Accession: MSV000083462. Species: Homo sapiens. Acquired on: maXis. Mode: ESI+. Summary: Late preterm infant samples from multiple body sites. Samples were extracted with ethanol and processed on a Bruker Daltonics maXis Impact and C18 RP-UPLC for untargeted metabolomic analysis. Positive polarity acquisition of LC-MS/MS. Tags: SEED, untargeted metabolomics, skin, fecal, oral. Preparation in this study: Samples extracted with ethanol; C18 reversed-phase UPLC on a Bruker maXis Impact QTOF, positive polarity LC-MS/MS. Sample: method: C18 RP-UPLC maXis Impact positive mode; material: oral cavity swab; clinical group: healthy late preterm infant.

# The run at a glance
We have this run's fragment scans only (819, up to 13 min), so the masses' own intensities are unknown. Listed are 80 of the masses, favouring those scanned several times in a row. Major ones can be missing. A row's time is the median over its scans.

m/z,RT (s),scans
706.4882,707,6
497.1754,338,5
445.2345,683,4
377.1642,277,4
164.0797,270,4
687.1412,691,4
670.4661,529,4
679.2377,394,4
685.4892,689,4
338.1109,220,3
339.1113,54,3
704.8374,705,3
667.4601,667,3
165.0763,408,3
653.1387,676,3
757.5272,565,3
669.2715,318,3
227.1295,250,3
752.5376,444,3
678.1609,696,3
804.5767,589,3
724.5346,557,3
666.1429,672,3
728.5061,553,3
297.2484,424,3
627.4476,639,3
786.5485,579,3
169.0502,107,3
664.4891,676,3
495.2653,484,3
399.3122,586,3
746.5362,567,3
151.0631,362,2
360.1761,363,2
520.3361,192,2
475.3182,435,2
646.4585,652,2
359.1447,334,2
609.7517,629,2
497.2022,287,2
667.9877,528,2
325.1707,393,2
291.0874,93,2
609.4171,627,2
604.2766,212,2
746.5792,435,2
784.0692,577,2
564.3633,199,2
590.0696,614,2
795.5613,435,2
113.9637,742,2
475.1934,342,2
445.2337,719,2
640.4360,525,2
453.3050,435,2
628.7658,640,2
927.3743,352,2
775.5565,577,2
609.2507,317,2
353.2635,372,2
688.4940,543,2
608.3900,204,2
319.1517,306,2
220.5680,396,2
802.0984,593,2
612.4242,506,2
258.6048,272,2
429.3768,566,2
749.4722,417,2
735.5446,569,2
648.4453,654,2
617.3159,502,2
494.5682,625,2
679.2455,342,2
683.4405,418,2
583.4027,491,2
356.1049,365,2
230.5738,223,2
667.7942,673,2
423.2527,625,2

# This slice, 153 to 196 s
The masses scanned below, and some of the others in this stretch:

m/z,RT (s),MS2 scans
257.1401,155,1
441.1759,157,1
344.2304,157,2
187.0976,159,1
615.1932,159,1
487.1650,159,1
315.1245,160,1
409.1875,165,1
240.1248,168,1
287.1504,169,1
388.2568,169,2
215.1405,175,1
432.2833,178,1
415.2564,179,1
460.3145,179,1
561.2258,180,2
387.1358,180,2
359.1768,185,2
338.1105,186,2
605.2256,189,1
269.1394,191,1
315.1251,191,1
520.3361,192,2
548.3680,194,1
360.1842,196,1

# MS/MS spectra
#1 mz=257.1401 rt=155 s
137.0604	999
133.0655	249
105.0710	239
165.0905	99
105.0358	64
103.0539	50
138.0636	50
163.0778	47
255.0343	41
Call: C13H21O5+; most likely C13H20O5 as [M+H]+. No structure assigned. Likely class: Phenol ethers.
Ranked candidates for C13H20O5 [M+H]+:
2-[4-(3-Hydroxypropyl)-2-methoxyphenoxy]-1,3-propanediol, COc1cc(CCCO)ccc1OC(CO)CO, p=22%
other, p=78%
Peaks:
103.0539 C8H7+
105.0358 C7H5O+
105.0710 C8H9+
133.0655 C9H9O+
137.0604 C8H9O2+
163.0778 C10H11O2+
165.0905 C10H13O2+ loss of C3H8O3

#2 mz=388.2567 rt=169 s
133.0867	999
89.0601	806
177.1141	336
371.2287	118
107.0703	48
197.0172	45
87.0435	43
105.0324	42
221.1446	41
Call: [M+NH4]+ of C16H34O9, probably Octaethylene glycol, OCCOCCOCCOCCOCCOCCOCCOCCO. Likely class: Organooxygen compounds.
Ranked candidates for C16H34O9 [M+NH4]+:
Octaethylene glycol, OCCOCCOCCOCCOCCOCCOCCOCCO, p=89%
other, p=11%
Peaks:
87.0435 C4H7O2+
89.0601 C4H9O2+ from *CCOCCO
105.0324 C7H5O+
107.0703 C4H11O3+ from *OCCOCCO
133.0867 C6H13O3+ from *CCOCCOCCO
177.1141 C8H17O4+ from *CCOCCOCCOCCO
371.2287 C16H35O9+ loss of NH3

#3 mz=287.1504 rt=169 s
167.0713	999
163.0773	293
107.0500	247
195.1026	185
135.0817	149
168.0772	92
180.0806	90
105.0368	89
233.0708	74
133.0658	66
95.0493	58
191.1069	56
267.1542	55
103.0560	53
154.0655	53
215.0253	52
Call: C14H23O6+; most likely C14H22O6 as [M+H]+. No structure assigned.
Ranked candidates for C14H22O6 [M+H]+:
COc1cc(CCCO)cc(OC)c1OC(CO)CO, p=28%
other, p=72%
Peaks:
95.0493 C6H7O+
103.0560 C8H7+
107.0500 C7H7O+
133.0658 C9H9O+
135.0817 C9H11O+
167.0713 C9H11O3+
191.1069 C12H15O2+
195.1026 C11H15O3+ loss of C3H8O3

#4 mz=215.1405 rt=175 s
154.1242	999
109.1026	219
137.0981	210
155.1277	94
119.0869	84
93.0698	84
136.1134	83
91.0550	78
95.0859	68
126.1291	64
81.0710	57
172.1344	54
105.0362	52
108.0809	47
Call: Tentative composition C10H19N2O3+.
Ranked candidates for C10H18N2O3 [M+H]+:
2-[1-[(carbamoylamino)methyl]cyclohexyl]acetic acid, NC(=O)NCC1(CC(=O)O)CCCCC1, p=23%
other, p=77%
Peaks:
81.0710 C6H9+
91.0550 C7H7+
93.0698 C7H9+
95.0859 C7H11+
108.0809 C7H10N+
109.1026 C8H13+
119.0869 C9H11+
126.1291 C8H16N+ loss of C2H3NO3
136.1134 C9H14N+ loss of CH5NO3
137.0981 C9H13O+ loss of CH6N2O2
154.1242 C9H16NO+ loss of CH3NO2
172.1344 C9H18NO2+ loss of HNCO

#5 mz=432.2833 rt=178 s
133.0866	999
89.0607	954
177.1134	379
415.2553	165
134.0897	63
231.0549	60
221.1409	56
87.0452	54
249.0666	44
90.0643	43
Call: [M+NH4]+ of C18H38O10, probably Nonaethylene glycol, OCCOCCOCCOCCOCCOCCOCCOCCOCCO. Likely class: Organooxygen compounds.
Ranked candidates for C18H38O10 [M+NH4]+:
Nonaethylene glycol, OCCOCCOCCOCCOCCOCCOCCOCCOCCO, p=87%
other, p=13%
Peaks:
87.0452 C4H7O2+
89.0607 C4H9O2+ from *CCOCCO
133.0866 C6H13O3+ from *CCOCCOCCO
177.1134 C8H17O4+ from *CCOCCOCCOCCO
221.1409 C10H21O5+ from *CCOCCOCCOCCOCCO
415.2553 C18H39O10+ loss of NH3

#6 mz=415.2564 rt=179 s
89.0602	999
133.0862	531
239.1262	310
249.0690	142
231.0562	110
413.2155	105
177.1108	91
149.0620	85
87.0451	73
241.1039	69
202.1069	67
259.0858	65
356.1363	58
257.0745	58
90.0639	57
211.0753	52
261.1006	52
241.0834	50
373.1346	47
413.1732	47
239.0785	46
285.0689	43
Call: Elutes with scan 5, and together they fit one molecule, C18H38O10, as [M+NH4]+ there and [M+H]+ here. [M+H]+ of C18H38O10, probably Nonaethylene glycol, OCCOCCOCCOCCOCCOCCOCCOCCOCCO.
Ranked candidates for C18H38O10 [M+H]+:
Nonaethylene glycol, OCCOCCOCCOCCOCCOCCOCCOCCOCCO, p=76%
other, p=24%
Peaks:
87.0451 C4H7O2+
89.0602 C4H9O2+ from *CCOCCO
133.0862 C6H13O3+ from *CCOCCOCCO
149.0620 C9H9O2+
177.1108 C8H17O4+ from *CCOCCOCCOCCO

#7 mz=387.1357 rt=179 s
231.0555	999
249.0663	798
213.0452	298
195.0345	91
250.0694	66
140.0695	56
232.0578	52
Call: Likely metal adduct ion.

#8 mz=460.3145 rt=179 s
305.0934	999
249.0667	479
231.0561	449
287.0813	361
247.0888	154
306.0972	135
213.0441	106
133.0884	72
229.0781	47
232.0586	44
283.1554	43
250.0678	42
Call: Tentative composition C20H46NO10+. A better scan would help confirm this. Some main peaks are unassigned, so the spectrum may be mixed.

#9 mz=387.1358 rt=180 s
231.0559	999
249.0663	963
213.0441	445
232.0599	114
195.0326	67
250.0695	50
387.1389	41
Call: Likely metal adduct ion.

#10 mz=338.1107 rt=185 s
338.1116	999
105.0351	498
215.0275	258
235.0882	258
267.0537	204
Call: Tentative composition C18H18NaO5+. What was isolated is the M+1 isotope of that ion.

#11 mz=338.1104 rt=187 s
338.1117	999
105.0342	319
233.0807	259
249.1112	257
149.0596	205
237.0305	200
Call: Tentatively Diethylene glycol dibenzoate, O=C(OCCOCCOC(=O)c1ccccc1)c1ccccc1 (C18H18O5, [M+Na]+). What was isolated is the M+1 isotope of that ion.

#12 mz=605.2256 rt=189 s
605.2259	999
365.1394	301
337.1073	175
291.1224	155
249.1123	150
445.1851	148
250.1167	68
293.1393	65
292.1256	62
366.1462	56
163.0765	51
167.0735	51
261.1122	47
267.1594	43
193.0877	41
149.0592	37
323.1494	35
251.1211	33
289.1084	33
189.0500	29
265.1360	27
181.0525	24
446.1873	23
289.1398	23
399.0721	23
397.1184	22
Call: C28H38NaO13+; most likely C28H38O13 as [M+Na]+. No structure assigned. A better scan would help confirm this.
Peaks:
163.0765 C10H11O2+
193.0877 C11H13O3+
289.1398 C15H22NaO4+
337.1073 C18H18NaO5+
397.1184 C18H21O10+
399.0721 C18H16NaO9+
605.2259 precursor

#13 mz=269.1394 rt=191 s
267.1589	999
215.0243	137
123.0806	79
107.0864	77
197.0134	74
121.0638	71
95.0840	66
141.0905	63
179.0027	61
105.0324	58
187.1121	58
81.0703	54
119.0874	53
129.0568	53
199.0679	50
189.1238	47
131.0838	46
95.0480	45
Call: Tentative composition C14H21O5+. A better scan would help confirm this. Some main peaks are unassigned, so the spectrum may be mixed.

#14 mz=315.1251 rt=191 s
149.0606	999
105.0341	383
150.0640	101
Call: Likely Diethylene glycol dibenzoate, O=C(OCCOCCOC(=O)c1ccccc1)c1ccccc1 or a close isomer (C18H18O5, [M+H]+).
Ranked candidates for C18H18O5 [M+H]+:
Diethylene glycol dibenzoate, O=C(OCCOCCOC(=O)c1ccccc1)c1ccccc1, p=48%
other, p=52%
Peaks:
105.0341 C7H5O+
149.0606 C9H9O2+

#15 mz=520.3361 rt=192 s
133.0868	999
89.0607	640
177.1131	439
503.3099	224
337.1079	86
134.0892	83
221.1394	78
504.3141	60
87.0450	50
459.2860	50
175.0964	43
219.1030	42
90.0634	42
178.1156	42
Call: [M+NH4]+ of C22H46O12, probably undecaethylene glycol, OCCOCCOCCOCCOCCOCCOCCOCCOCCOCCOCCO.
Ranked candidates for C22H46O12 [M+NH4]+:
undecaethylene glycol, OCCOCCOCCOCCOCCOCCOCCOCCOCCOCCOCCO, p=84%
other, p=16%
Peaks:
87.0450 C4H7O2+
89.0607 C4H9O2+ from *CCOCCO
133.0868 C6H13O3+ from *CCOCCOCCO
175.0964 C8H15O4+
177.1131 C8H17O4+ from *CCOCCOCCOCCO
219.1030 C13H15O3+
221.1394 C10H21O5+ from *CCOCCOCCOCCOCCO
459.2860 C20H43O11+ from *OCCOCCOCCOCCOCCOCCOCCOCCOCCOCCO
503.3099 C22H47O12+ loss of NH3

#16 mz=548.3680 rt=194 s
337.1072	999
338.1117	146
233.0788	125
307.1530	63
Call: Tentative composition C24H54NO12+. A better scan would help confirm this. Some main peaks are unassigned, so the spectrum may be mixed.

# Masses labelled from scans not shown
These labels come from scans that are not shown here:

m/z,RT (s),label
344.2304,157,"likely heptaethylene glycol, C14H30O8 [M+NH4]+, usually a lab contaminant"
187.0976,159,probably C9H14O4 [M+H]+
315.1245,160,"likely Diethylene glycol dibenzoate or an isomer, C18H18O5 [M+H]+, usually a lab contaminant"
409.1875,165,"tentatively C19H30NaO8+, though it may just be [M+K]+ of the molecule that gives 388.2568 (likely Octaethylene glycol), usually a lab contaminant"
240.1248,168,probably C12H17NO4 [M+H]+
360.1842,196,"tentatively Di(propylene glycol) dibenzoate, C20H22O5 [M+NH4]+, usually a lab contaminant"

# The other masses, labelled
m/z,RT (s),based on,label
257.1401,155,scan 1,probably C13H20O5 [M+H]+
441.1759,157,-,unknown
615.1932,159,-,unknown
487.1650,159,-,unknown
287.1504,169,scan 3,probably C14H22O6 [M+H]+
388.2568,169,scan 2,"likely Octaethylene glycol, C16H34O9 [M+NH4]+, usually a lab contaminant"
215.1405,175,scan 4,tentatively C10H19N2O3+
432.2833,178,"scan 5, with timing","probably [M+NH4]+ of the molecule that gives 415.2564 (likely Nonaethylene glycol), usually a lab contaminant"
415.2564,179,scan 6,"likely Nonaethylene glycol, C18H38O10 [M+H]+, usually a lab contaminant"
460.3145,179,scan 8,tentatively C20H46NO10+ (the spectrum may be mixed)
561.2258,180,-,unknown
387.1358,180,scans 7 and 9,probably a metal adduct ion
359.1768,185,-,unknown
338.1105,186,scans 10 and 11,perhaps an isotope peak of C18H18NaO5+
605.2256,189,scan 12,probably C28H38O13 [M+Na]+
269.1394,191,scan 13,tentatively C14H21O5+ (the spectrum may be mixed)
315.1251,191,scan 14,"likely Diethylene glycol dibenzoate or an isomer, C18H18O5 [M+H]+, usually a lab contaminant"
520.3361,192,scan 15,"likely undecaethylene glycol, C22H46O12 [M+NH4]+, usually a lab contaminant"
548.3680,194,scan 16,tentatively C24H54NO12+ (the spectrum may be mixed)

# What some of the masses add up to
- At 179 s, 2 masses probably come from one molecule, likely Nonaethylene glycol (C18H38O10), usually a lab contaminant: 415.2564 [M+H]+ and 432.2833 [M+NH4]+.